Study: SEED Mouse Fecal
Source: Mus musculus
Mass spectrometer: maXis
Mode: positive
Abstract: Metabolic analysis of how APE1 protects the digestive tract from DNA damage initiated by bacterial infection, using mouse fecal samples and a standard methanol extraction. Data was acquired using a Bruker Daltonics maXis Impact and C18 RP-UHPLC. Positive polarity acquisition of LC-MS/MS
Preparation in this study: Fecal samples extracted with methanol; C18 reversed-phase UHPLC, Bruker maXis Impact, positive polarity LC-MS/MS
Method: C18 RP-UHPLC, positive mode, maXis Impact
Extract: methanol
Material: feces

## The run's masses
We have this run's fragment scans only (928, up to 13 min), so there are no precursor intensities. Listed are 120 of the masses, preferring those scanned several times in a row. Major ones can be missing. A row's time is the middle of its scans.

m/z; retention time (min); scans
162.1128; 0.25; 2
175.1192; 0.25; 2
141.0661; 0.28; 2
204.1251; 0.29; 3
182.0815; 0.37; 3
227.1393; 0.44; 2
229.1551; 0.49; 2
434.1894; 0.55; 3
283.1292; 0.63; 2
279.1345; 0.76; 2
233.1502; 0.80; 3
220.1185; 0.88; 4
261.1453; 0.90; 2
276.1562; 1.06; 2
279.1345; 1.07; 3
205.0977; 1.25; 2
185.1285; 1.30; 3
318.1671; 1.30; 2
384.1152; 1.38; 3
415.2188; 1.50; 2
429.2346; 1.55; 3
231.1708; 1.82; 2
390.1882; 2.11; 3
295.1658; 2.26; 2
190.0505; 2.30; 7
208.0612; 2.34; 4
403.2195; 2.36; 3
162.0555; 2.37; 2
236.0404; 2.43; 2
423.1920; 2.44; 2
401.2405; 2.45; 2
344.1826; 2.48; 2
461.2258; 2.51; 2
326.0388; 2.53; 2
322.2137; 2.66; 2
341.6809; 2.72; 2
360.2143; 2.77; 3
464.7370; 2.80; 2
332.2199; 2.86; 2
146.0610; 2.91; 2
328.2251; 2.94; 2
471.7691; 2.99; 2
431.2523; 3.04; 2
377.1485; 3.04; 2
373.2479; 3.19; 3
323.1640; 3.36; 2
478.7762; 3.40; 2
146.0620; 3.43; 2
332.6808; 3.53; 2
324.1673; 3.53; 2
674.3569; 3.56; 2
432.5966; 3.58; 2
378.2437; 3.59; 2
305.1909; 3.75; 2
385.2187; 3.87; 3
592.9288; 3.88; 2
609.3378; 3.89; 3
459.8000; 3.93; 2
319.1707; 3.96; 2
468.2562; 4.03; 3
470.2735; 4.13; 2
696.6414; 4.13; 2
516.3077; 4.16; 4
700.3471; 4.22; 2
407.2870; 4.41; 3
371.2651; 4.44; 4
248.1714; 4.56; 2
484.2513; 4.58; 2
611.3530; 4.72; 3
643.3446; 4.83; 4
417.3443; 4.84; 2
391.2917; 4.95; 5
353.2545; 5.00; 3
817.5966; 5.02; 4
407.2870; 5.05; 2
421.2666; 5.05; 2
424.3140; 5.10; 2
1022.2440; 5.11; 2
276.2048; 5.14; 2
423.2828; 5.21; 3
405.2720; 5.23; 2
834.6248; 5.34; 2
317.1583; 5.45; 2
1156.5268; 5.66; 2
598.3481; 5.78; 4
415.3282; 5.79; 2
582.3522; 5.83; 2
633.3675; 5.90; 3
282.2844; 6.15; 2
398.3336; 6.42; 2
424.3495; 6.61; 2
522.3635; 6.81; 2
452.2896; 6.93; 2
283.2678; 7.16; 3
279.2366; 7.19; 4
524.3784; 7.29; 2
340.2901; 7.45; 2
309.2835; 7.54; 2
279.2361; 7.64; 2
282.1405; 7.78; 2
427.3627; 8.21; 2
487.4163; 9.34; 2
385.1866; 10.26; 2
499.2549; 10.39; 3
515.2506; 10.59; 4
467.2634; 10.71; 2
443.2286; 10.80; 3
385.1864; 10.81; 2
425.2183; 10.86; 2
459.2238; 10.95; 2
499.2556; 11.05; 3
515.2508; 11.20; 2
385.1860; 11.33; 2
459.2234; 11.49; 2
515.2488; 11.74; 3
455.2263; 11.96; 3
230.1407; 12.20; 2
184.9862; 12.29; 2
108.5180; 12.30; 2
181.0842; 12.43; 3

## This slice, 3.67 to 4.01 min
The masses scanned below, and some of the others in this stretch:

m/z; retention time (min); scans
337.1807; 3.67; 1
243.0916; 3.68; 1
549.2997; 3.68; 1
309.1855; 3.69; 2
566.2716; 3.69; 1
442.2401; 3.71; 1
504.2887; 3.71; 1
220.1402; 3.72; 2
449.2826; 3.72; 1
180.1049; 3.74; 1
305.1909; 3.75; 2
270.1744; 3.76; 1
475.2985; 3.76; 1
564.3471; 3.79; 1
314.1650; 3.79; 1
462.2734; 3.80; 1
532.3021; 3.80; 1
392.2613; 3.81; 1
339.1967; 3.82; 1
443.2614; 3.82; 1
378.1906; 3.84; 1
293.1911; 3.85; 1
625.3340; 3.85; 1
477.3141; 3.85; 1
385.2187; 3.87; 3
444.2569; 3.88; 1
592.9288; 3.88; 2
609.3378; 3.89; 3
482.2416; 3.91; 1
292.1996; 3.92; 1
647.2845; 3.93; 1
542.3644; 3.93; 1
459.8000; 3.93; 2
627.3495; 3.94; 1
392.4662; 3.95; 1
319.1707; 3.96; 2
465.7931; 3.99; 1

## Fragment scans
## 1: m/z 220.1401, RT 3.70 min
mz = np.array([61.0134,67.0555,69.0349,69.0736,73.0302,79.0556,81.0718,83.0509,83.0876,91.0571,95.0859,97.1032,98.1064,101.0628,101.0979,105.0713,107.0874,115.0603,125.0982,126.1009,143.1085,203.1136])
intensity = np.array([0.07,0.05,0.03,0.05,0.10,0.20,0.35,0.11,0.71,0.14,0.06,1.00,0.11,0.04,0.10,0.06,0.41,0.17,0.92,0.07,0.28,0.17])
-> Mass differences fit NH3 to 203.1136. By mass alone: 97.1032 C7H13+, 83.0876 C6H11+, 73.0302 C3H5O2+. Tentative formulas, best first: C10H22NO2S+, score 0.27.

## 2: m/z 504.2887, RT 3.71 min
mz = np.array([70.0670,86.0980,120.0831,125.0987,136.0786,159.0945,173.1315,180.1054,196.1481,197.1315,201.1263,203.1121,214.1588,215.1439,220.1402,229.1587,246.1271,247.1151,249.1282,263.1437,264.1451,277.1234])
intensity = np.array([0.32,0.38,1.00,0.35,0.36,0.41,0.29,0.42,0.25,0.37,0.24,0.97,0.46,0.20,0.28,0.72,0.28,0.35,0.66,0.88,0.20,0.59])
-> Ion C25H38N5O6+, likely [M+H]+ of C25H37N5O6; structure open. A better scan would help confirm this.
Annotated peaks:
70.0670 C4H8N+
86.0980 C5H12N+
120.0831 C8H10N+
173.1315 C13H17+
214.1588 C15H20N+
215.1439 C15H19O+
220.1402 C7H18N5O3+
229.1587 C16H21O+
247.1151 C18H15O+
249.1282 C18H17O+
263.1437 C19H19O+
277.1234 C19H17O2+

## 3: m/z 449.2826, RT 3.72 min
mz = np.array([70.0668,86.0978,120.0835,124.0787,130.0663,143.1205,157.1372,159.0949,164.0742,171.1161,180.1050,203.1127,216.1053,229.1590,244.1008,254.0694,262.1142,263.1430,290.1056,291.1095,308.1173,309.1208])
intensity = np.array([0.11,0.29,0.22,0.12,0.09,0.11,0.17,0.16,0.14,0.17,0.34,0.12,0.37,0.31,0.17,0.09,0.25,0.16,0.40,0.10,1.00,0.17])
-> By mass alone: 86.0978 C5H12N+, 70.0668 C4H8N+.

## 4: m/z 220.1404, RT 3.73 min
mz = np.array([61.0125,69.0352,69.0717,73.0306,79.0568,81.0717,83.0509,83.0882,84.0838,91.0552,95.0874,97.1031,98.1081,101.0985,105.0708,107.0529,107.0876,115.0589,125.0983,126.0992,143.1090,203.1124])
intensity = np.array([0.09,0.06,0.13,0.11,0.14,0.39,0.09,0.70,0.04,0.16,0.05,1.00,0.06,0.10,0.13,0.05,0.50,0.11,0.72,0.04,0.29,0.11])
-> Tentative composition C10H22NO2S+. The call may need more than this one scan.
Annotated peaks:
61.0125 C2H5S+
69.0352 C4H5O+
69.0717 C5H9+
73.0306 C3H5O2+
81.0717 C6H9+
83.0509 C5H7O+
91.0552 C7H7+
95.0874 C7H11+
97.1031 C7H13+
101.0985 C6H13O+
105.0708 C8H9+
107.0529 C4H11OS+
107.0876 C8H11+
115.0589 C6H11S+
125.0983 C8H13O+
143.1090 C8H15O2+
203.1124 C10H19O2S+

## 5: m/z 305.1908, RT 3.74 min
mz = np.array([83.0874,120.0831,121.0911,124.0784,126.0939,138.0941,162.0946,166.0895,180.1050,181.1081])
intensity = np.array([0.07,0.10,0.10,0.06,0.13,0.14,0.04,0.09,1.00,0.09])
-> Tentative composition C17H25N2O3+. A better scan would help confirm this. Much of the strong signal is not assigned to this ion.

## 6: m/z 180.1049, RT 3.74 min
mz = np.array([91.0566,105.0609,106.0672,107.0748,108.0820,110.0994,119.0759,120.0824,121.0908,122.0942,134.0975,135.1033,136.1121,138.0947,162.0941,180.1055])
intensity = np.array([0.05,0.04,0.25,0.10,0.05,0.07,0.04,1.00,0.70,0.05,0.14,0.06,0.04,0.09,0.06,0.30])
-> Tentative composition C10H14NO2+. A better scan would help confirm this.
Annotated peaks:
106.0672 C7H8N+
108.0820 C7H10N+
120.0824 C8H10N+
134.0975 C9H12N+
136.1121 C9H14N+

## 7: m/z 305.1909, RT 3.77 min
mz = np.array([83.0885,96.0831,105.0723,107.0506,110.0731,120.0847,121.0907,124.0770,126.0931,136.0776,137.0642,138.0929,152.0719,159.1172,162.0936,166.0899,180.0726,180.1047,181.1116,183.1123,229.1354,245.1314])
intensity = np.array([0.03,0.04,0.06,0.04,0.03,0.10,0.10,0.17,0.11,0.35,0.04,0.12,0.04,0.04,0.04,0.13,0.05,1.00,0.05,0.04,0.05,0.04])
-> Tentative composition C17H25N2O3+. A better scan would help confirm this.
Annotated peaks:
96.0831 C6H10N+
124.0770 C7H10NO+
126.0931 C7H12NO+
136.0776 C8H10NO+
138.0929 C8H12NO+
162.0936 C10H12NO+
180.1047 C10H14NO2+
229.1354 C14H17N2O+

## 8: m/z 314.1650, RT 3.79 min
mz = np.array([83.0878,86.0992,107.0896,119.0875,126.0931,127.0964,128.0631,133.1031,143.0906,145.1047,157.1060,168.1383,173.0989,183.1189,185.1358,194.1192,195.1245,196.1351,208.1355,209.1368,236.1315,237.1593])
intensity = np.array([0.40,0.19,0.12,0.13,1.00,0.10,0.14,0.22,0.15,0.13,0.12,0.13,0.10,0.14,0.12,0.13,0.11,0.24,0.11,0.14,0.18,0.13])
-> By mass alone: 83.0878 C6H11+.

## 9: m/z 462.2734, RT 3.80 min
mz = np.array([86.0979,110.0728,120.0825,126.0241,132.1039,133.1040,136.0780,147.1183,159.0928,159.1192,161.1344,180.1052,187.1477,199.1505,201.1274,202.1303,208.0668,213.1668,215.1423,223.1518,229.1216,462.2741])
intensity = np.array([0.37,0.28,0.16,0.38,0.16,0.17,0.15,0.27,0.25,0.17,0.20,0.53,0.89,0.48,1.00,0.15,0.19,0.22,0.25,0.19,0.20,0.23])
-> By mass alone: 86.0979 C5H12N+.

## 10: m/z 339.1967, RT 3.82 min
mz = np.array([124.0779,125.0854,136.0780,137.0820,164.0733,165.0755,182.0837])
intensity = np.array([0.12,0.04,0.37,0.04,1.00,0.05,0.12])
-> Tentative composition C20H28NaO3+. Another ion of the same compound would help confirm this. Much of the strong signal is not assigned to this ion.

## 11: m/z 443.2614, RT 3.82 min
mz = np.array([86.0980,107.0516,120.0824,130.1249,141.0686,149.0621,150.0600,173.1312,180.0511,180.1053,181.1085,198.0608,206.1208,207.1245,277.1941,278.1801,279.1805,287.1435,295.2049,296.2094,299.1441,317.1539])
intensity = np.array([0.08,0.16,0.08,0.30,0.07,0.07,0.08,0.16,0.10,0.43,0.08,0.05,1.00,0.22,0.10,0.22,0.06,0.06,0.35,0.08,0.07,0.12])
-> Tentative composition C25H35N2O5+. A better scan would help confirm this.
Candidates for C25H34N2O5 [M+H]+, with the chance of each:
O=C(CCc1ccc(O)cc1)NCCCN(CCCCO)C(=O)CCc1ccc(O)cc1 (in silico) 10%
other 90%
Annotated peaks:
86.0980 C5H12N+
120.0824 C8H10N+
130.1249 C7H16NO+
149.0621 C9H9O2+
206.1208 C12H16NO2+
287.1435 C16H19N2O3+
299.1441 C22H19O+

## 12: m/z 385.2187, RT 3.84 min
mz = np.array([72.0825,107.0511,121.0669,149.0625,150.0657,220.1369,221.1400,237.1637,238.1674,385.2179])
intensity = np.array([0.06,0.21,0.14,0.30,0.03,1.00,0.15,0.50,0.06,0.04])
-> Tentative composition C22H29N2O4+. A better scan would help confirm this.
Annotated peaks:
72.0825 C4H10N+
107.0511 C7H7O+
121.0669 C8H9O+
220.1369 C13H18NO2+
385.2179 precursor

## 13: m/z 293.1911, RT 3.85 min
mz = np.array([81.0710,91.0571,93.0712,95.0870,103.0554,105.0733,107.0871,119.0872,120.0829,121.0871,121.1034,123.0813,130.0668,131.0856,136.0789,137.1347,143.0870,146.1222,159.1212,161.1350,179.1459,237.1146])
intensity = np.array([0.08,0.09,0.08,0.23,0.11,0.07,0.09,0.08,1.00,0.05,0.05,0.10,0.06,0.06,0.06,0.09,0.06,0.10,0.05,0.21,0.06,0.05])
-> By mass alone: 137.1347 C10H17+, 121.1034 C9H13+, 107.0871 C8H11+, 95.0870 C7H11+, 93.0712 C7H9+, 81.0710 C6H9+.

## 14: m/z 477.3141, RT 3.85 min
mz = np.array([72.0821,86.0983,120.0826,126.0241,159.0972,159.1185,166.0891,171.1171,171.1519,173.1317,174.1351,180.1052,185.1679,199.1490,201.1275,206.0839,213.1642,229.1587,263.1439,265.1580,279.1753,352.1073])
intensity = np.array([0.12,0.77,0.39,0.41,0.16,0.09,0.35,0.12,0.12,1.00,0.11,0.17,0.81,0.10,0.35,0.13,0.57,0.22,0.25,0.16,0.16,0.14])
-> By mass alone: 171.1519 C9H19N2O+, 86.0983 C5H12N+, 72.0821 C4H10N+.

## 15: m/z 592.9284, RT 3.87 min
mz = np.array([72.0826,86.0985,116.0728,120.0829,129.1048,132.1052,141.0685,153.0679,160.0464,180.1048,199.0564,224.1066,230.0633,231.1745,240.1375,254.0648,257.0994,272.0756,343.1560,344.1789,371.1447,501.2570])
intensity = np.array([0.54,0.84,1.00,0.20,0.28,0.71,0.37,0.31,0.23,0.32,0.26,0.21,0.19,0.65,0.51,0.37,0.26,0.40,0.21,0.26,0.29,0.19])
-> By mass alone: 116.0728 C5H10NO2+, 86.0985 C5H12N+, 72.0826 C4H10N+.

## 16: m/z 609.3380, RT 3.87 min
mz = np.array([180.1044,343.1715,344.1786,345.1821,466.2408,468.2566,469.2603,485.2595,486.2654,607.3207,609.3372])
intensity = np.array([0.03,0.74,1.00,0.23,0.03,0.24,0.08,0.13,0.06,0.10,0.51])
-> Tentative composition C33H45N4O7+.
Annotated peaks:
343.1715 C24H23O2+
344.1786 C22H22N3O+
485.2595 C28H37O7+
609.3372 precursor

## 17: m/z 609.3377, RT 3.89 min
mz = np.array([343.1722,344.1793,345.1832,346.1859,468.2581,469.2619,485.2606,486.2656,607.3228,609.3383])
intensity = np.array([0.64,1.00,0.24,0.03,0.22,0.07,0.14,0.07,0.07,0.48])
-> Tentative composition C33H45N4O7+.
Annotated peaks:
343.1722 C24H23O2+
468.2581 C31H34NO3+
485.2606 C28H37O7+
609.3383 precursor

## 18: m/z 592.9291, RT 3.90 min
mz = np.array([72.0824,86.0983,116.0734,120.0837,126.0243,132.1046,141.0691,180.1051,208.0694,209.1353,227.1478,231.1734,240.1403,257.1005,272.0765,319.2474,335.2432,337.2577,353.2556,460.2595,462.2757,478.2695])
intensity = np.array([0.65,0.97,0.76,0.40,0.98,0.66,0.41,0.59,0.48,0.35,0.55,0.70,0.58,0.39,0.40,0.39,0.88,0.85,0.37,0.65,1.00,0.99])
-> By mass alone: 86.0983 C5H12N+, 72.0824 C4H10N+.

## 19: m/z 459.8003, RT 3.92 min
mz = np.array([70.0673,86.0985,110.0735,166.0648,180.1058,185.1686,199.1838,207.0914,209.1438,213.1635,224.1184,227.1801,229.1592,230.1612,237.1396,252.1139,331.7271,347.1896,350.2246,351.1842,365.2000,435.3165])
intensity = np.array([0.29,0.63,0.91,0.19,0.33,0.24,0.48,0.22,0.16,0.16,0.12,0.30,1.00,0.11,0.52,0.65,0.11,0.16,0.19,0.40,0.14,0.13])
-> By mass alone: 86.0985 C5H12N+, 70.0673 C4H8N+.

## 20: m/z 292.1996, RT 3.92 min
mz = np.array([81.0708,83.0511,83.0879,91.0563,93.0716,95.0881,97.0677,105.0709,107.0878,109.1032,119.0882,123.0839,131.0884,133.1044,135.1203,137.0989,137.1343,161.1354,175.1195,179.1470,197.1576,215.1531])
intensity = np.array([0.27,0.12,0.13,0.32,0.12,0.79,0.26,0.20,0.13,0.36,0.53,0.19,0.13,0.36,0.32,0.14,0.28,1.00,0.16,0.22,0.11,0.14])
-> By mass alone: 137.1343 C10H17+, 109.1032 C8H13+, 107.0878 C8H11+, 93.0716 C7H9+, 83.0511 C5H7O+, 81.0708 C6H9+.

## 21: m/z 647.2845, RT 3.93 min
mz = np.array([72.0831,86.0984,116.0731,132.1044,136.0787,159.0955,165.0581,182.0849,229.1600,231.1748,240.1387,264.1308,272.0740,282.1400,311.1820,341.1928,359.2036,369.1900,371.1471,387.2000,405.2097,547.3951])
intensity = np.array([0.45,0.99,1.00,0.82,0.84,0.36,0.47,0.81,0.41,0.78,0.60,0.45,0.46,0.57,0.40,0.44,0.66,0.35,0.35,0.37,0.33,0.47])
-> By mass alone: 132.1044 C6H14NO2+, 116.0731 C5H10NO2+, 86.0984 C5H12N+.

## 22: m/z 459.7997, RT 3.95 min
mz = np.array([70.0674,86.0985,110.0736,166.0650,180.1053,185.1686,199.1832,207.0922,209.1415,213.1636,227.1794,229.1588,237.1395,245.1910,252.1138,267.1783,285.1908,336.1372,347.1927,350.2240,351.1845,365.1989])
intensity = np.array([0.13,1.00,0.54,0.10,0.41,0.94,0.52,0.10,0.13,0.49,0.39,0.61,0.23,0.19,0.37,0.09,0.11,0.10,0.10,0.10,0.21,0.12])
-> By mass alone: 86.0985 C5H12N+, 70.0674 C4H8N+.

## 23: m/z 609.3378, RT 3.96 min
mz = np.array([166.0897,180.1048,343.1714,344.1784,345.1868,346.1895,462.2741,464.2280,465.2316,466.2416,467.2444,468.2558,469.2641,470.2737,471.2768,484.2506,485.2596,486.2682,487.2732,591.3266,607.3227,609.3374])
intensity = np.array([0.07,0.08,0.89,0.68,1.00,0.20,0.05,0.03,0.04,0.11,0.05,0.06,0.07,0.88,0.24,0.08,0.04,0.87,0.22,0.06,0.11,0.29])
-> Ion C33H45N4O7+, likely [M+H]+ of C33H44N4O7; structure open. A better scan would help confirm this.
Annotated peaks:
180.1048 C10H14NO2+
343.1714 C24H23O2+
344.1784 C22H22N3O+
345.1868 C24H25O2+
462.2741 C28H36N3O3+
466.2416 C31H32NO3+
470.2737 C31H36NO3+
485.2596 C28H37O7+
486.2682 C31H36NO4+
591.3266 C33H43N4O6+
609.3374 precursor

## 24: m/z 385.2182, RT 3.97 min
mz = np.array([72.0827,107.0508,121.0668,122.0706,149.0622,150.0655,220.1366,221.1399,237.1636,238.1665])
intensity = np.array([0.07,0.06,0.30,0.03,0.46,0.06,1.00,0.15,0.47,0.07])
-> Tentative composition C22H29N2O4+. A better scan would help confirm this.
Annotated peaks:
72.0827 C4H10N+
107.0508 C7H7O+
121.0668 C8H9O+
149.0622 C9H9O2+
220.1366 C13H18NO2+

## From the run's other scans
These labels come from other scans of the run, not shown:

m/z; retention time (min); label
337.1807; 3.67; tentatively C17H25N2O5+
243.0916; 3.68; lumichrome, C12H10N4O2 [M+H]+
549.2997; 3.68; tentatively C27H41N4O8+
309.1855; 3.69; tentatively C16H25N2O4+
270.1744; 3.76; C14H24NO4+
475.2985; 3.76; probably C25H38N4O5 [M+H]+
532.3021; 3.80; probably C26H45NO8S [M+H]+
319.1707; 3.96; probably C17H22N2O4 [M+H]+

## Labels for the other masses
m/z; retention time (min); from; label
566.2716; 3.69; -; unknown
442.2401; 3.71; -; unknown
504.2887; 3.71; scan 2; probably C25H37N5O6 [M+H]+
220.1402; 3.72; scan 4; tentatively C10H22NO2S+
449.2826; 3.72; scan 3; unknown
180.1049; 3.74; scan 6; tentatively C10H14NO2+
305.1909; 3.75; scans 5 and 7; tentatively C17H25N2O3+ (the spectrum may be mixed)
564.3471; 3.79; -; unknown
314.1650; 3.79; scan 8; unknown
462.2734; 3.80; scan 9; unknown
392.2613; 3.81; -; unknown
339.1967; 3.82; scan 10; tentatively C20H28NaO3+ (the spectrum may be mixed)
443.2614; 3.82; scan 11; tentatively C25H35N2O5+
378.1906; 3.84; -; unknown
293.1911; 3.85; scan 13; unknown
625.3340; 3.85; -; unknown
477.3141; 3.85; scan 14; unknown
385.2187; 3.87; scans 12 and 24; tentatively C22H29N2O4+
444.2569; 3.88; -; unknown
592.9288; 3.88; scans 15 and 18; unknown
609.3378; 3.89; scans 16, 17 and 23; probably C33H44N4O7 [M+H]+
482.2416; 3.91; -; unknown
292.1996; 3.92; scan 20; unknown
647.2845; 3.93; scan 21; unknown
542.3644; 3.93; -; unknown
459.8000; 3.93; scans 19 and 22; unknown
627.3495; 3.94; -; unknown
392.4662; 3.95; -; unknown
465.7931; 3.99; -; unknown